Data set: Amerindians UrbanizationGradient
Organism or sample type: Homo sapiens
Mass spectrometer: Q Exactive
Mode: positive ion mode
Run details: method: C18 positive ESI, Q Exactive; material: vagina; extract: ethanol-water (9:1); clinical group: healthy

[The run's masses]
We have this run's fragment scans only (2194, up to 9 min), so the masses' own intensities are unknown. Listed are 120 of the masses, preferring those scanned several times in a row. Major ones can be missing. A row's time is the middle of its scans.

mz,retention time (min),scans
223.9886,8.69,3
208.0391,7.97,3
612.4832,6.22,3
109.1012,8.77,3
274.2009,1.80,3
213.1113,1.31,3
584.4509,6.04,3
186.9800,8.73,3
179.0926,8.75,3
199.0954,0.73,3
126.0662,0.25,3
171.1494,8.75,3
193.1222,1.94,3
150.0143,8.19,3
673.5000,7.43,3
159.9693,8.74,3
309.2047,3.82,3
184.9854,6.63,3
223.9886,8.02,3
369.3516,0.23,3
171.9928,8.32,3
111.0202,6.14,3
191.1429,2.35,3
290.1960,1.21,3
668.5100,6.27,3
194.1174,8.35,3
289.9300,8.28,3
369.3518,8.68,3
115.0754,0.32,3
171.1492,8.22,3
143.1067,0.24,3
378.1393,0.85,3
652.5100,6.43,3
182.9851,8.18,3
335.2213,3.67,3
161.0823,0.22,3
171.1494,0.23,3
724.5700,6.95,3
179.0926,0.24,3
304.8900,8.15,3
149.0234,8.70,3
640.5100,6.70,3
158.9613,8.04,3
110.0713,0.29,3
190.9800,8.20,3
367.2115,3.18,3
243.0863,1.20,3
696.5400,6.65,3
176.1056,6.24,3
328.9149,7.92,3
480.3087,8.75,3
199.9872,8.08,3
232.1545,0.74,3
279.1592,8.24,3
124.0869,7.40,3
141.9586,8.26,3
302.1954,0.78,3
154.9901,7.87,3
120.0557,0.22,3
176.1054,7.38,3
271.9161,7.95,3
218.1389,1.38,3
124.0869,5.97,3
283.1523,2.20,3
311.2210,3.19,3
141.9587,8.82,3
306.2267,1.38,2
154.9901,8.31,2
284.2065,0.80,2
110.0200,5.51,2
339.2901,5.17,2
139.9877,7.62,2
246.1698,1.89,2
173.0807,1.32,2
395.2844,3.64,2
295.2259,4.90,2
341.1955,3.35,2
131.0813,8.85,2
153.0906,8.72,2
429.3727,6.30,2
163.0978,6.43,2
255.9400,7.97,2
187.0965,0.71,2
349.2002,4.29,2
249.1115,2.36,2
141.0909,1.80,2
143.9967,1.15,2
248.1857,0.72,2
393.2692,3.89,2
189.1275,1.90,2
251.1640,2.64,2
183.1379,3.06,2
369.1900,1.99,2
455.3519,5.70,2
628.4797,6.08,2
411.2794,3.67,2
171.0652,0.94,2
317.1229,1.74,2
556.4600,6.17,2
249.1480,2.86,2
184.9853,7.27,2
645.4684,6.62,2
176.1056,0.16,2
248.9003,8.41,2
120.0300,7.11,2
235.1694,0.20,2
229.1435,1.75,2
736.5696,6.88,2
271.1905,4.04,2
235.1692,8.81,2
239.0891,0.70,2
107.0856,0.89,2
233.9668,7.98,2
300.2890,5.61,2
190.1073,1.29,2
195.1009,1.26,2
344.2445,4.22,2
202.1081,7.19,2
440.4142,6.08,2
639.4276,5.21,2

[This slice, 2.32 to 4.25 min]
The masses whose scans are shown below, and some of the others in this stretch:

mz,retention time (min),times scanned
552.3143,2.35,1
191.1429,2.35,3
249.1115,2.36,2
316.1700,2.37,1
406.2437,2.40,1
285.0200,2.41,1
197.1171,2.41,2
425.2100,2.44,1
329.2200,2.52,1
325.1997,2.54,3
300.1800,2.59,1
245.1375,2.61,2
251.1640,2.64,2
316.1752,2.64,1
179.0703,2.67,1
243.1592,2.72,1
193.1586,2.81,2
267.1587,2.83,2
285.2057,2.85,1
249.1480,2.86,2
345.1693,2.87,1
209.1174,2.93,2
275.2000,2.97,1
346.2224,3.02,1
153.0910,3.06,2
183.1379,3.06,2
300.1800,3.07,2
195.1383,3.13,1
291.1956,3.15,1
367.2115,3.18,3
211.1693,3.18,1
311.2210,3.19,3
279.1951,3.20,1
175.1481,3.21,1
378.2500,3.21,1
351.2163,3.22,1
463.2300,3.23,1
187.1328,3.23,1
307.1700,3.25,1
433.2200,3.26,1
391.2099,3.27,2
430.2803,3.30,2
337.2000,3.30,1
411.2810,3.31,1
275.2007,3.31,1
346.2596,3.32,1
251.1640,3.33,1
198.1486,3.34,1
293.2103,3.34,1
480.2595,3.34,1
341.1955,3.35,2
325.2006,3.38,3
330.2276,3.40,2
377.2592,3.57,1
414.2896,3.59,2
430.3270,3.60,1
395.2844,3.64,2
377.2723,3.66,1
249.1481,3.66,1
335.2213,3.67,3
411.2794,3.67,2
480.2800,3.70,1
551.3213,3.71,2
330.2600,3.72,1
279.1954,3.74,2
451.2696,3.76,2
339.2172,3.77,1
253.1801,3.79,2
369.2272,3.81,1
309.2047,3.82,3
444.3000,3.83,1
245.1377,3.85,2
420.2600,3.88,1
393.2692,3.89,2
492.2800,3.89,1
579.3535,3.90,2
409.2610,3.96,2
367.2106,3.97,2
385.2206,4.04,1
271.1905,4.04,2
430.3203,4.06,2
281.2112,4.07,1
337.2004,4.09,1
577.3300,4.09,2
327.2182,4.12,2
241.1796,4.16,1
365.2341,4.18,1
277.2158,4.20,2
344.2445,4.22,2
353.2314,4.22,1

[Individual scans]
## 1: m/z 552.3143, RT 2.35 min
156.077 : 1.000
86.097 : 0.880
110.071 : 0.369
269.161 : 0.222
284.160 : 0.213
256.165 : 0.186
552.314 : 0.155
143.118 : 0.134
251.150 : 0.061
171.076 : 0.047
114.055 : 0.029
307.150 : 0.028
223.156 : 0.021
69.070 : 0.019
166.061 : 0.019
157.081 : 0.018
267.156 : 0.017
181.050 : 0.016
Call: The ion is C25H42N7O7+. Estimated probability 0.99. Likely class: Polypeptides.
Assigned peaks: 86.097 = C5H12N+; 110.071 = C5H8N3+; 143.118 = C7H15N2O+; 156.077 = C6H10N3O2+; 171.076 = C7H11N2O3+; 256.165 = C12H22N3O3+; 284.160 = C13H22N3O4+; 552.314 = C25H42N7O7+ (precursor)

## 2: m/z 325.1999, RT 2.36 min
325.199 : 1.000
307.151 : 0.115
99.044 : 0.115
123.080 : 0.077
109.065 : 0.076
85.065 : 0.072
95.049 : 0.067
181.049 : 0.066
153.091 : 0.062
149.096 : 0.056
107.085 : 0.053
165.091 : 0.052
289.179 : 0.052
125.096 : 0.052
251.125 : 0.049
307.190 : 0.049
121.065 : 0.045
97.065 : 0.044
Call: Losses from the precursor: H2O to 307.190, 2 H2O to 289.179. By mass alone: 107.085 C8H11+, 85.065 C5H9O+. No confident formula. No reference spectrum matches.

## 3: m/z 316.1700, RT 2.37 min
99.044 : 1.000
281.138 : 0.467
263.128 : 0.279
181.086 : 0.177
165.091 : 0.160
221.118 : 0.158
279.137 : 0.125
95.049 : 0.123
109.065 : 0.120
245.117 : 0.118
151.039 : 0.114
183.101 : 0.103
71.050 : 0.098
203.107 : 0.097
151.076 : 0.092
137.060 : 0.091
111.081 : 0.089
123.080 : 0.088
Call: By mass alone: 71.050 C4H7O+. No confident formula. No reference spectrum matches.

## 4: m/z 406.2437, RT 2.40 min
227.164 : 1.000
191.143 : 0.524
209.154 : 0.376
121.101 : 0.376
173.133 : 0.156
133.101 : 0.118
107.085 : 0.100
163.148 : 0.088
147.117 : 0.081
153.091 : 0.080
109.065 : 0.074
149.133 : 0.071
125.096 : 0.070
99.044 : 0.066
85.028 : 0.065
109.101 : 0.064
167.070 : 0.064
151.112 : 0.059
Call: C19H36NO8+; most likely C19H32O8 as [M+NH4]+. No structure assigned. Estimated probability 0.97.
Assigned peaks: 85.028 = C4H5O2+; 99.044 = C5H7O2+; 107.085 = C8H11+; 109.065 = C7H9O+; 109.101 = C8H13+; 147.117 = C11H15+; 149.133 = C11H17+; 151.112 = C10H15O+; 153.091 = C9H13O2+; 163.148 = C12H19+; 167.070 = C9H11O3+; 173.133 = C13H17+; 191.143 = C13H19O+; 209.154 = C13H21O2+; 227.164 = C13H23O3+

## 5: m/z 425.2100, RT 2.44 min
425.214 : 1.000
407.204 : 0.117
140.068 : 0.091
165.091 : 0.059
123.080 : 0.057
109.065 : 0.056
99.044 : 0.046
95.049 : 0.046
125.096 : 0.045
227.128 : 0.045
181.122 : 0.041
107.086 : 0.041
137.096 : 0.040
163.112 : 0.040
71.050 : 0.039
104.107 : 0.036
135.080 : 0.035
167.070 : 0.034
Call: By mass alone: 109.065 C7H9O+, 107.086 C8H11+, 104.107 C5H14NO+, 95.049 C6H7O+, 71.050 C4H7O+. Often a marker: 104.107 (choline); isomers are possible. No confident formula. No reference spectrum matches.

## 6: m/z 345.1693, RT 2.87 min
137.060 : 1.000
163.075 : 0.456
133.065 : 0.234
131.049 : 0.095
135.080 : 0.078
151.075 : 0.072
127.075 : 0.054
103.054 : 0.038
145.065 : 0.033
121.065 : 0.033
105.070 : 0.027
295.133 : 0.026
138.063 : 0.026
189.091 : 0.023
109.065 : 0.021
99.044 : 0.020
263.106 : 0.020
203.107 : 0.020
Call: C20H25O5+; most likely C20H24O5 as [M+H]+. No structure assigned. Estimated probability 0.94.
Assigned peaks: 127.075 = C7H11O2+; 131.049 = C9H7O+; 133.065 = C9H9O+; 137.060 = C8H9O2+; 151.075 = C9H11O2+; 163.075 = C10H11O2+

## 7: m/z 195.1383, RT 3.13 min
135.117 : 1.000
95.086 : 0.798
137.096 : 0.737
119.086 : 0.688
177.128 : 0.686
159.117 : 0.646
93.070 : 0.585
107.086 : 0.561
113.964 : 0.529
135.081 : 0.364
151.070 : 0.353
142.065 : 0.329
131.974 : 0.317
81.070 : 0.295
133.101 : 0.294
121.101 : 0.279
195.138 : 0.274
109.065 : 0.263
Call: The ion is C12H19O2+. Estimated probability 1.00.
Assigned peaks: 81.070 = C6H9+; 93.070 = C7H9+; 95.086 = C7H11+; 107.086 = C8H11+; 109.065 = C7H9O+; 119.086 = C9H11+; 137.096 = C9H13O+; 159.117 = C12H15+; 177.128 = C12H17O+; 195.138 = C12H19O2+ (precursor)

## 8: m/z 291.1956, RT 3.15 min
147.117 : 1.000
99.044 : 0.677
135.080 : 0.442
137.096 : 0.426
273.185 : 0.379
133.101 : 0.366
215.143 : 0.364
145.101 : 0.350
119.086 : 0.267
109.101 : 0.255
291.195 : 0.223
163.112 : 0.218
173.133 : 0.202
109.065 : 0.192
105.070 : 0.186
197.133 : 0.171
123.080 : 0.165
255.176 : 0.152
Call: The ion is C18H27O3+. Estimated probability 1.00.
Assigned peaks: 99.044 = C5H7O2+; 105.070 = C8H9+; 109.065 = C7H9O+; 109.101 = C8H13+; 119.086 = C9H11+; 137.096 = C9H13O+; 145.101 = C11H13+; 147.117 = C11H15+; 163.112 = C11H15O+; 173.133 = C13H17+; 197.133 = C15H17+; 215.143 = C15H19O+; 255.176 = C18H23O+; 273.185 = C18H25O2+; 291.195 = C18H27O3+ (precursor)

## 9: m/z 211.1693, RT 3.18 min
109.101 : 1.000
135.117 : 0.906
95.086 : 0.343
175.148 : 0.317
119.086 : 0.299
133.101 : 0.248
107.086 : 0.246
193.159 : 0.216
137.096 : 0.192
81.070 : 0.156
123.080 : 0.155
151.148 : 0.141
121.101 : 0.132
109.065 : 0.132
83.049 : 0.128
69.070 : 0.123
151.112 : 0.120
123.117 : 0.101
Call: The ion is C13H23O2+. Estimated probability 1.00.
Assigned peaks: 69.070 = C5H9+; 81.070 = C6H9+; 83.049 = C5H7O+; 95.086 = C7H11+; 107.086 = C8H11+; 109.065 = C7H9O+; 109.101 = C8H13+; 123.117 = C9H15+; 137.096 = C9H13O+; 151.112 = C10H15O+; 151.148 = C11H19+; 175.148 = C13H19+; 193.159 = C13H21O+

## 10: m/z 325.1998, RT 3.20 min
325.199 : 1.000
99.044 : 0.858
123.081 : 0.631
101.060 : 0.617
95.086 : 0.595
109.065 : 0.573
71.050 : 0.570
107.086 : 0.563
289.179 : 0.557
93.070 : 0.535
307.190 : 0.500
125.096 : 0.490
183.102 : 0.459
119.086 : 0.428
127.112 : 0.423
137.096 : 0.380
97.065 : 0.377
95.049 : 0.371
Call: The ion is C18H29O5+. Estimated probability 0.92.
Assigned peaks: 71.050 = C4H7O+; 93.070 = C7H9+; 95.049 = C6H7O+; 95.086 = C7H11+; 97.065 = C6H9O+; 99.044 = C5H7O2+; 101.060 = C5H9O2+; 107.086 = C8H11+; 109.065 = C7H9O+; 119.086 = C9H11+; 127.112 = C8H15O+; 137.096 = C9H13O+; 183.102 = C10H15O3+; 289.179 = C18H25O3+; 307.190 = C18H27O4+; 325.199 = C18H29O5+ (precursor)

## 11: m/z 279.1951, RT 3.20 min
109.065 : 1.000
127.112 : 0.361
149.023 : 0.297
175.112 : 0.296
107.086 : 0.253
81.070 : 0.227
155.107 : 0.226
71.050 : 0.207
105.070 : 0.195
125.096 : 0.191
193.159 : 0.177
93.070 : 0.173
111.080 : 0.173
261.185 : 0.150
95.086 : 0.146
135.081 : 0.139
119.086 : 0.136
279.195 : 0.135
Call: The ion is C17H27O3+. Estimated probability 0.99.
Assigned peaks: 71.050 = C4H7O+; 81.070 = C6H9+; 93.070 = C7H9+; 95.086 = C7H11+; 105.070 = C8H9+; 107.086 = C8H11+; 109.065 = C7H9O+; 111.080 = C7H11O+; 119.086 = C9H11+; 127.112 = C8H15O+; 155.107 = C9H15O2+; 175.112 = C12H15O+; 193.159 = C13H21O+; 261.185 = C17H25O2+; 279.195 = C17H27O3+ (precursor)

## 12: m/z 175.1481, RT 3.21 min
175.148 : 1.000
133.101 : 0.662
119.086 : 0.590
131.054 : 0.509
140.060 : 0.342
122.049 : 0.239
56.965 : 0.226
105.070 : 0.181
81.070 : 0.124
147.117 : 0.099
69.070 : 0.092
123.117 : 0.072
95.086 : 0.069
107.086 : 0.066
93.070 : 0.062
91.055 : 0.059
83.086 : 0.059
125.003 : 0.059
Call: The ion is C13H19+. Estimated probability 1.00.
Assigned peaks: 69.070 = C5H9+; 81.070 = C6H9+; 83.086 = C6H11+; 91.055 = C7H7+; 93.070 = C7H9+; 95.086 = C7H11+; 105.070 = C8H9+; 107.086 = C8H11+; 119.086 = C9H11+; 123.117 = C9H15+; 147.117 = C11H15+; 175.148 = C13H19+ (precursor)

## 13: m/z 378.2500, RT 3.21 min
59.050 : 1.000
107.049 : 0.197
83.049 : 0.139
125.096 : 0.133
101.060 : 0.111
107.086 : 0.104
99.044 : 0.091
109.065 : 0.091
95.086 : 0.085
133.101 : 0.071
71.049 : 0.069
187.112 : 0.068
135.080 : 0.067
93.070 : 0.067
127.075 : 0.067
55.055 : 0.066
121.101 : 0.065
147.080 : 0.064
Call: C18H36NO7+; most likely C18H32O7 as [M+NH4]+. No structure assigned. Estimated probability 0.97.
Assigned peaks: 55.055 = C4H7+; 59.050 = C3H7O+; 71.049 = C4H7O+; 83.049 = C5H7O+; 93.070 = C7H9+; 95.086 = C7H11+; 99.044 = C5H7O2+; 101.060 = C5H9O2+; 107.049 = C7H7O+; 107.086 = C8H11+; 109.065 = C7H9O+; 127.075 = C7H11O2+; 147.080 = C10H11O+; 187.112 = C13H15O+

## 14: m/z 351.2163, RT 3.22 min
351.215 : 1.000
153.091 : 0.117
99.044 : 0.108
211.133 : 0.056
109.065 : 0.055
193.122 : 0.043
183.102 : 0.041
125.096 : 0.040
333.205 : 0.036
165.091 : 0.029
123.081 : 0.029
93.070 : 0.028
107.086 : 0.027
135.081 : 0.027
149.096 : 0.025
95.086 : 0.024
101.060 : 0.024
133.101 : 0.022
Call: The ion is C20H31O5+. Estimated probability 1.00.
Assigned peaks: 93.070 = C7H9+; 95.086 = C7H11+; 99.044 = C5H7O2+; 101.060 = C5H9O2+; 107.086 = C8H11+; 109.065 = C7H9O+; 153.091 = C9H13O2+; 165.091 = C10H13O2+; 183.102 = C10H15O3+; 193.122 = C12H17O2+; 211.133 = C12H19O3+; 333.205 = C20H29O4+; 351.215 = C20H31O5+ (precursor)

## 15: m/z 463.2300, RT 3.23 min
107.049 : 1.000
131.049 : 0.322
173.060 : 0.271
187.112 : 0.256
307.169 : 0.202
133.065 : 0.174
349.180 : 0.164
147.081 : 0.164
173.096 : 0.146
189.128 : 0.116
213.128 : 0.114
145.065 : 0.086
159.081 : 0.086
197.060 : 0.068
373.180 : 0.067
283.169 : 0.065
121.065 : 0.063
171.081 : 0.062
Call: [M+H]+, C25H34O8, C1(O)C(CO)OC(OC(CCCCc2ccc(O)cc2)CCc2ccc(O)cc2)C(O)C1O, 2-[1,7-bis(4-hydroxyphenyl)heptan-3-yloxy]-6-(hydroxymethyl)oxane-3,4,5-triol [level 2] A positional isomer or stereoisomer could give the same spectrum. Class: Phenylpropanoids and polyketides / Diarylheptanoids.
Assigned peaks: 107.049 = C7H7O+; 121.065 = C8H9O+; 131.049 = C9H7O+; 133.065 = C9H9O+; 145.065 = C10H9O+; 147.081 = C10H11O+; 159.081 = C11H11O+; 171.081 = C12H11O+; 173.060 = C11H9O2+; 173.096 = C12H13O+; 187.112 = C13H15O+; 189.128 = C13H17O+; 197.060 = C13H9O2+; 213.128 = C15H17O+; 283.169 = C19H23O2+; 349.180 = C23H25O3+; 373.180 = C25H25O3+

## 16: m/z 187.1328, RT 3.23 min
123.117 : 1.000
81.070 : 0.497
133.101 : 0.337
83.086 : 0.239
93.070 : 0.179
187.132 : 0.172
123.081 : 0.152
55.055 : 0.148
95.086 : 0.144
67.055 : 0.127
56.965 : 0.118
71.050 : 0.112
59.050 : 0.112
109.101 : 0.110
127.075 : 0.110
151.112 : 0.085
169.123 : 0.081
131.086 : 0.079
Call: C10H19O3+; most likely C10H18O3 as [M+H]+. No structure assigned. Estimated probability 0.96.
Assigned peaks: 55.055 = C4H7+; 59.050 = C3H7O+; 67.055 = C5H7+; 71.050 = C4H7O+; 81.070 = C6H9+; 83.086 = C6H11+; 93.070 = C7H9+; 95.086 = C7H11+; 109.101 = C8H13+; 123.117 = C9H15+; 127.075 = C7H11O2+; 151.112 = C10H15O+; 169.123 = C10H17O2+; 187.132 = C10H19O3+ (precursor)

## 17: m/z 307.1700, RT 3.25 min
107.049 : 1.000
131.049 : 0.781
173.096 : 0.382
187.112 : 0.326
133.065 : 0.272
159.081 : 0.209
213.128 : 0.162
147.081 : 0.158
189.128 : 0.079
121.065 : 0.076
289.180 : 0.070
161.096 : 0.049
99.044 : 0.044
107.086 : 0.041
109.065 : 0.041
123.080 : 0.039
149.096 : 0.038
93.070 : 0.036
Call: The ion is C21H23O2+. Estimated probability 0.98.
Assigned peaks: 99.044 = C5H7O2+; 107.049 = C7H7O+; 107.086 = C8H11+; 109.065 = C7H9O+; 121.065 = C8H9O+; 131.049 = C9H7O+; 133.065 = C9H9O+; 147.081 = C10H11O+; 159.081 = C11H11O+; 161.096 = C11H13O+; 173.096 = C12H13O+; 187.112 = C13H15O+; 189.128 = C13H17O+; 213.128 = C15H17O+

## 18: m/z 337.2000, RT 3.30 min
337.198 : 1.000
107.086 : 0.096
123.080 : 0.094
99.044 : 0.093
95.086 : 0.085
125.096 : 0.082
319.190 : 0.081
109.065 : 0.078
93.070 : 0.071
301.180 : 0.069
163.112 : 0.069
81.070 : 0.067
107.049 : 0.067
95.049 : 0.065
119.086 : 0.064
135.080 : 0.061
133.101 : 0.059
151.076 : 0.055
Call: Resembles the [M+H-H2O]+ spectrum of FA 18:3;O2 (m/z 293.2111); the precursor differs by +CO2. Ion formula C19H29O5+. The scaffold is a hypothesis.
Assigned peaks: 81.070 = C6H9+; 93.070 = C7H9+; 95.049 = C6H7O+; 95.086 = C7H11+; 99.044 = C5H7O2+; 107.049 = C7H7O+; 107.086 = C8H11+; 109.065 = C7H9O+; 119.086 = C9H11+; 151.076 = C9H11O2+; 163.112 = C11H15O+; 319.190 = C19H27O4+; 337.198 = C19H29O5+ (precursor)

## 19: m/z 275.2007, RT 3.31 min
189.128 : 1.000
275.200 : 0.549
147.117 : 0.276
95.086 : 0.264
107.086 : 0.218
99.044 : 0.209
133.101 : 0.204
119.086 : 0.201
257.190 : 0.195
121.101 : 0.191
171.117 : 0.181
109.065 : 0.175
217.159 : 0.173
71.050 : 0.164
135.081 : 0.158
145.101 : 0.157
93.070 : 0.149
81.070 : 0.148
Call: The ion is C18H27O2+. Estimated probability 1.00.
Assigned peaks: 71.050 = C4H7O+; 81.070 = C6H9+; 93.070 = C7H9+; 95.086 = C7H11+; 99.044 = C5H7O2+; 107.086 = C8H11+; 109.065 = C7H9O+; 119.086 = C9H11+; 145.101 = C11H13+; 147.117 = C11H15+; 171.117 = C13H15+; 189.128 = C13H17O+; 217.159 = C15H21O+; 257.190 = C18H25O+; 275.200 = C18H27O2+ (precursor)

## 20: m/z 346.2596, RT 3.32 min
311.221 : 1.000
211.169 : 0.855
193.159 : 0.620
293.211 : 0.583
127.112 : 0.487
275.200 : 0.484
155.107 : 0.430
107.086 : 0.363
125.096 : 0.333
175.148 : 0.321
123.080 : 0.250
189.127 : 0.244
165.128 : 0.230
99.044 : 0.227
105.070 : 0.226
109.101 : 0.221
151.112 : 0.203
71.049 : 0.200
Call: C18H36NO5+; most likely C18H32O5 as [M+NH4]+. No structure assigned. Estimated probability 0.92.
Assigned peaks: 71.049 = C4H7O+; 99.044 = C5H7O2+; 105.070 = C8H9+; 107.086 = C8H11+; 109.101 = C8H13+; 127.112 = C8H15O+; 151.112 = C10H15O+; 155.107 = C9H15O2+; 165.128 = C11H17O+; 175.148 = C13H19+; 189.127 = C13H17O+; 211.169 = C13H23O2+; 275.200 = C18H27O2+; 293.211 = C18H29O3+; 311.221 = C18H31O4+

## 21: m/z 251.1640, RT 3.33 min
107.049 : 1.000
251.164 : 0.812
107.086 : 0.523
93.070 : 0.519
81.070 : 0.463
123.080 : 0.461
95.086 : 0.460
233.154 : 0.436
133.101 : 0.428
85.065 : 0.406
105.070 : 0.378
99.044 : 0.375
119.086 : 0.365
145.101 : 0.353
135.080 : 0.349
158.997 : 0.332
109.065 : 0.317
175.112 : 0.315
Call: C15H23O3+; most likely C15H22O3 as [M+H]+. No structure assigned. Estimated probability 0.91.
Assigned peaks: 81.070 = C6H9+; 85.065 = C5H9O+; 93.070 = C7H9+; 95.086 = C7H11+; 99.044 = C5H7O2+; 105.070 = C8H9+; 107.049 = C7H7O+; 107.086 = C8H11+; 109.065 = C7H9O+; 119.086 = C9H11+; 145.101 = C11H13+; 175.112 = C12H15O+; 233.154 = C15H21O2+; 251.164 = C15H23O3+ (precursor)

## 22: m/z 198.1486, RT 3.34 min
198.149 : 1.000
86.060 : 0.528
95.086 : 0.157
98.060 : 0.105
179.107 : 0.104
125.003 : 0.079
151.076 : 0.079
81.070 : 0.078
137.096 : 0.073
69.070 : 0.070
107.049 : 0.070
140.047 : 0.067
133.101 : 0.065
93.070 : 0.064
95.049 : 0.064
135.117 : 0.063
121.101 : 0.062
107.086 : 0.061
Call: The ion is C11H20NO2+. Estimated probability 0.99.
Assigned peaks: 69.070 = C5H9+; 81.070 = C6H9+; 86.060 = C4H8NO+; 93.070 = C7H9+; 95.049 = C6H7O+; 95.086 = C7H11+; 98.060 = C5H8NO+; 107.049 = C7H7O+; 107.086 = C8H11+; 137.096 = C9H13O+; 198.149 = C11H20NO2+ (precursor)

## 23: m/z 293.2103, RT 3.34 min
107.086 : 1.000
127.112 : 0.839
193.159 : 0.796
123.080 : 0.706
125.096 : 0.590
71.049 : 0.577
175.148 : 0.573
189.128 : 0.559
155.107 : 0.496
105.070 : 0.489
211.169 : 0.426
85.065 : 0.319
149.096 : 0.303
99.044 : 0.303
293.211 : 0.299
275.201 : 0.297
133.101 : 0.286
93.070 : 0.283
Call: The ion is C18H29O3+. Estimated probability 1.00.
Assigned peaks: 71.049 = C4H7O+; 85.065 = C5H9O+; 93.070 = C7H9+; 99.044 = C5H7O2+; 105.070 = C8H9+; 107.086 = C8H11+; 127.112 = C8H15O+; 155.107 = C9H15O2+; 175.148 = C13H19+; 189.128 = C13H17O+; 193.159 = C13H21O+; 211.169 = C13H23O2+; 275.201 = C18H27O2+; 293.211 = C18H29O3+ (precursor)

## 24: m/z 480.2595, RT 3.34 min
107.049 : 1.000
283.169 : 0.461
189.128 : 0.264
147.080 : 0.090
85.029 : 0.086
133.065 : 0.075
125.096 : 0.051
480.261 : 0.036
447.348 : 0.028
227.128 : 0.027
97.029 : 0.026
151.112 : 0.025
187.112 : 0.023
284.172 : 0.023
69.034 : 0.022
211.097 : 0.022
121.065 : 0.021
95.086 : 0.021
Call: Tentative: 2-[1,7-bis(4-hydroxyphenyl)heptan-3-yloxy]-6-(hydroxymethyl)oxane-3,4,5-triol (C25H34O8, [M+NH4]+), OCC1OC(OC(CCCCc2ccc(O)cc2)CCc2ccc(O)cc2)C(O)C(O)C1O, or a close isomer.
Assigned peaks: 69.034 = C4H5O+; 85.029 = C4H5O2+; 97.029 = C5H5O2+; 107.049 = C7H7O+; 121.065 = C8H9O+; 133.065 = C9H9O+; 147.080 = C10H11O+; 187.112 = C13H15O+; 189.128 = C13H17O+; 283.169 = C19H23O2+; 480.261 = C25H38NO8+ (precursor)

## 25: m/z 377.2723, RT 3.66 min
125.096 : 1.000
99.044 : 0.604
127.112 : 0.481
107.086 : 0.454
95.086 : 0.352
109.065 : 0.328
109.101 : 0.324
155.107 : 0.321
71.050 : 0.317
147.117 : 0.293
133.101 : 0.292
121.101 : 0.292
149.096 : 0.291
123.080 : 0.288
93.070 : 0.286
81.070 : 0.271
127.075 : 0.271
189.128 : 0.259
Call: Level 4: C20H41O4S+.
Assigned peaks: 71.050 = C4H7O+; 81.070 = C6H9+; 93.070 = C7H9+; 95.086 = C7H11+; 99.044 = C5H7O2+; 107.086 = C8H11+; 109.065 = C7H9O+; 109.101 = C8H13+; 127.075 = C7H11O2+; 127.112 = C8H15O+; 147.117 = C11H15+; 155.107 = C9H15O2+; 189.128 = C13H17O+

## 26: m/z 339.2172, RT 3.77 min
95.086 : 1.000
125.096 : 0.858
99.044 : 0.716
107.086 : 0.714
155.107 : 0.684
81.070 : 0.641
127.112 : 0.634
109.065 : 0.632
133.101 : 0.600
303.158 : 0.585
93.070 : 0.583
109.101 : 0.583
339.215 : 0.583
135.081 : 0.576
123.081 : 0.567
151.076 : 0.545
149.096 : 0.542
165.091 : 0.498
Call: The ion is C19H31O5+. Estimated probability 1.00.
Assigned peaks: 81.070 = C6H9+; 93.070 = C7H9+; 95.086 = C7H11+; 99.044 = C5H7O2+; 107.086 = C8H11+; 109.065 = C7H9O+; 109.101 = C8H13+; 127.112 = C8H15O+; 151.076 = C9H11O2+; 155.107 = C9H15O2+; 165.091 = C10H13O2+; 339.215 = C19H31O5+ (precursor)

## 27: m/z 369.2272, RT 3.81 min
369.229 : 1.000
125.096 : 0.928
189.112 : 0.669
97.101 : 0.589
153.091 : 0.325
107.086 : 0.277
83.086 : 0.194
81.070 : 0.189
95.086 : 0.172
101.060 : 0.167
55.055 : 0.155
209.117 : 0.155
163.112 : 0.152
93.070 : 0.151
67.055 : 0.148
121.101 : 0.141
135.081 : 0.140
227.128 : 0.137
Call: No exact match. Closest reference: 2-[5-[2-[2-[5-(2-oxopropyl)oxolan-2-yl]propanoyloxy]butyl]oxolan-2-yl]propanoic acid, CCC(CC1CCC(C(C)C(=O)O)O1)OC(=O)C(C)C1CCC(CC(C)=O)O1 ([M+H-H2O]+ 381.2272), shifted by -12.0000 (-C). That gives C20H33O6+. The link is tentative.
Assigned peaks: 55.055 = C4H7+; 67.055 = C5H7+; 81.070 = C6H9+; 83.086 = C6H11+; 93.070 = C7H9+; 95.086 = C7H11+; 97.101 = C7H13+; 101.060 = C5H9O2+; 107.086 = C8H11+; 153.091 = C9H13O2+; 163.112 = C11H15O+; 189.112 = C9H17O4+; 369.229 = C20H33O6+ (precursor)

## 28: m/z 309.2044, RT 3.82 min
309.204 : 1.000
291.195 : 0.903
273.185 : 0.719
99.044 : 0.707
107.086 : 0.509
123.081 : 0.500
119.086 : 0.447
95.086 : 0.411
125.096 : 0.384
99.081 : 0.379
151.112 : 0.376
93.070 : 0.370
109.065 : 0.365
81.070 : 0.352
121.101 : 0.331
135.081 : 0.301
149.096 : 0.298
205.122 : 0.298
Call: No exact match. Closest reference: FA 18:3;O2 ([M+H-H2O]+ 293.2111), shifted by +15.9949 (+O). Ion formula C18H29O4+. The link is tentative.
Assigned peaks: 81.070 = C6H9+; 93.070 = C7H9+; 95.086 = C7H11+; 99.044 = C5H7O2+; 99.081 = C6H11O+; 107.086 = C8H11+; 109.065 = C7H9O+; 119.086 = C9H11+; 151.112 = C10H15O+; 205.122 = C13H17O2+; 291.195 = C18H27O3+; 309.204 = C18H29O4+ (precursor)

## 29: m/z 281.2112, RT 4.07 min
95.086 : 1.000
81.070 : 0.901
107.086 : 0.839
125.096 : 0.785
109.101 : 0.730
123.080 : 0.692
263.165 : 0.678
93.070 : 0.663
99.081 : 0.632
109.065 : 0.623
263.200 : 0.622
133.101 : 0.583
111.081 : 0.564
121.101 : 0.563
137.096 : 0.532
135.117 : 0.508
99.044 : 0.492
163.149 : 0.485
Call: The ion is C17H29O3+. Estimated probability 1.00.
Assigned peaks: 81.070 = C6H9+; 93.070 = C7H9+; 95.086 = C7H11+; 99.044 = C5H7O2+; 99.081 = C6H11O+; 107.086 = C8H11+; 109.065 = C7H9O+; 109.101 = C8H13+; 111.081 = C7H11O+; 137.096 = C9H13O+; 163.149 = C12H19+; 263.200 = C17H27O2+

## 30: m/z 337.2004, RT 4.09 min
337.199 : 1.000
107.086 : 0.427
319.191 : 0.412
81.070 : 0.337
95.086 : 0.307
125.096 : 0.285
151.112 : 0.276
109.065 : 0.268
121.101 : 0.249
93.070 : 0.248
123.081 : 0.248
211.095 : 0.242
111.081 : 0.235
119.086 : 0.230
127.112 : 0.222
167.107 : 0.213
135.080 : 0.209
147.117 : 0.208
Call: Ion formula probably C19H29O5+. Estimated probability 0.83.
Assigned peaks: 81.070 = C6H9+; 93.070 = C7H9+; 95.086 = C7H11+; 107.086 = C8H11+; 109.065 = C7H9O+; 111.081 = C7H11O+; 119.086 = C9H11+; 127.112 = C8H15O+; 147.117 = C11H15+; 151.112 = C10H15O+; 167.107 = C10H15O2+; 319.191 = C19H27O4+; 337.199 = C19H29O5+ (precursor)

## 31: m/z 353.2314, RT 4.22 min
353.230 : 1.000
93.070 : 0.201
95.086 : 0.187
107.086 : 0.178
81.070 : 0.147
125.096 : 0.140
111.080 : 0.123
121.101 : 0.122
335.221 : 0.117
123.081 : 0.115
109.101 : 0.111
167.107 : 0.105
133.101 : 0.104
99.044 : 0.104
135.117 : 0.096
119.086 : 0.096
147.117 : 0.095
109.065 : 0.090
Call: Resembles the [M+H]+ spectrum of 4-acetyloxy-8-(3-oxo-2-pent-2-enylcyclopenten-1-yl)octanoic acid (CCC=CCC1=C(CCCCC(CCC(=O)O)OC(C)=O)CCC1=O, m/z 351.2166); the precursor differs by +H2. Formula C20H32O5, [M+H]+. The scaffold is a hypothesis.
Assigned peaks: 81.070 = C6H9+; 93.070 = C7H9+; 95.086 = C7H11+; 107.086 = C8H11+; 109.065 = C7H9O+; 109.101 = C8H13+; 111.080 = C7H11O+; 119.086 = C9H11+; 147.117 = C11H15+; 353.230 = C20H33O5+ (precursor)

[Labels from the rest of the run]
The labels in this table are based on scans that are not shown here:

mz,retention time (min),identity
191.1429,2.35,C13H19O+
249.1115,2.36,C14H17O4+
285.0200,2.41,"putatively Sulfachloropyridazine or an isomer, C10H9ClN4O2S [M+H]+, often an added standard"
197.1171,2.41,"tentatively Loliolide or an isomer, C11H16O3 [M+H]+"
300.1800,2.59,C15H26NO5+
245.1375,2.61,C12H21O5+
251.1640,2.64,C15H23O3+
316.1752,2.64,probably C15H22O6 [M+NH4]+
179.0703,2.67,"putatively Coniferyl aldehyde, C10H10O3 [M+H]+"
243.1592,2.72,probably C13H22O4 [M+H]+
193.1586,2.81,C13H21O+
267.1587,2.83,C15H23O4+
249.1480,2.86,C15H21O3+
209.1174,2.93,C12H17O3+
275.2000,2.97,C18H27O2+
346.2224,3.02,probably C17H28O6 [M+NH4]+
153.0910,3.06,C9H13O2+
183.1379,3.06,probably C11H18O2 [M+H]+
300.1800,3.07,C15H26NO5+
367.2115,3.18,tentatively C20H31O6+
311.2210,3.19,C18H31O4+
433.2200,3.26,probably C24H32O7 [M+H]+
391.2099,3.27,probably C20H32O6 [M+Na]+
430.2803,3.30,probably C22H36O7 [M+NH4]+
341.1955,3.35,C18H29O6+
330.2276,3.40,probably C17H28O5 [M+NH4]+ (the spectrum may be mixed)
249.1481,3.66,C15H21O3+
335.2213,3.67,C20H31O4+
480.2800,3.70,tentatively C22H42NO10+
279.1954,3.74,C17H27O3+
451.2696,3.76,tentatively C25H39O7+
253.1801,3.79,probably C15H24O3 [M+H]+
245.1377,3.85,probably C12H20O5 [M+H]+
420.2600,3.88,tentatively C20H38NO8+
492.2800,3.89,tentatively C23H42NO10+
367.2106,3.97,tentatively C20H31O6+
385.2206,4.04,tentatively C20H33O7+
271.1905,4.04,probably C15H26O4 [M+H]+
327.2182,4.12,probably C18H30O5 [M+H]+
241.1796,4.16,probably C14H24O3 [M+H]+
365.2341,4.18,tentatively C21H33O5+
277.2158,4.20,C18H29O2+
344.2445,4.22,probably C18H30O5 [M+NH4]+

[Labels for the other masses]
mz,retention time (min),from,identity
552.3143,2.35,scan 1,C25H42N7O7+
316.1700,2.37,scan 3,unlabelled
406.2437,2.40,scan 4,probably C19H32O8 [M+NH4]+
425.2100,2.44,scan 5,unlabelled
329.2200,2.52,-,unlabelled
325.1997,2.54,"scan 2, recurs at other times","unlabelled (perhaps background, or a peak's tail)"
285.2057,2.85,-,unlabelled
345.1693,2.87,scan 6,probably C20H24O5 [M+H]+
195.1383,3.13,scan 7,C12H19O2+
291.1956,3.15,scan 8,C18H27O3+
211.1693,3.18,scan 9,C13H23O2+
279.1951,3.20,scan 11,C17H27O3+
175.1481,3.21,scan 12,C13H19+
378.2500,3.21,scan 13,probably C18H32O7 [M+NH4]+
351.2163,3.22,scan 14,C20H31O5+
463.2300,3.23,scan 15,"putatively 2-[1,7-bis(4-hydroxyphenyl)heptan-3-yloxy]-6-(hydroxymethyl)oxane-3,4,5-triol or an isomer, C25H34O8 [M+H]+"
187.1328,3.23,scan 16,probably C10H18O3 [M+H]+
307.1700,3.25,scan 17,C21H23O2+
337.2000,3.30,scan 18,C19H29O5+
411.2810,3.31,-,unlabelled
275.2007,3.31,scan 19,C18H27O2+
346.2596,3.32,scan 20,probably C18H32O5 [M+NH4]+
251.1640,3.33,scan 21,probably C15H22O3 [M+H]+
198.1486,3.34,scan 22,C11H20NO2+
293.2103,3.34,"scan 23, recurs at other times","C18H29O3+ (perhaps background, or a peak's tail)"
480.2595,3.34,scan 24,"tentatively 2-[1,7-bis(4-hydroxyphenyl)heptan-3-yloxy]-6-(hydroxymethyl)oxane-3,4,5-triol or an isomer, C25H34O8 [M+NH4]+"
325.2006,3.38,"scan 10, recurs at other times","C18H29O5+ (perhaps background, or a peak's tail)"
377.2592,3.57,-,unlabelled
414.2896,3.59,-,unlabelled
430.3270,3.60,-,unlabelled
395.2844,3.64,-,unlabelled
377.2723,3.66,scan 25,C20H41O4S+
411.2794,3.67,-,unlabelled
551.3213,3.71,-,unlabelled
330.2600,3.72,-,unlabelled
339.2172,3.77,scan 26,C19H31O5+
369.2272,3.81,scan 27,C20H33O6+
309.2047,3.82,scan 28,C18H29O4+
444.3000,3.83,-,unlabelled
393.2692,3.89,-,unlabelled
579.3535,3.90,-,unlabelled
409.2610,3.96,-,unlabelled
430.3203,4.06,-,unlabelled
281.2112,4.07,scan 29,C17H29O3+
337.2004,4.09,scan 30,tentatively C19H29O5+
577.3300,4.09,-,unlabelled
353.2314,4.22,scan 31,probably C20H32O5 [M+H]+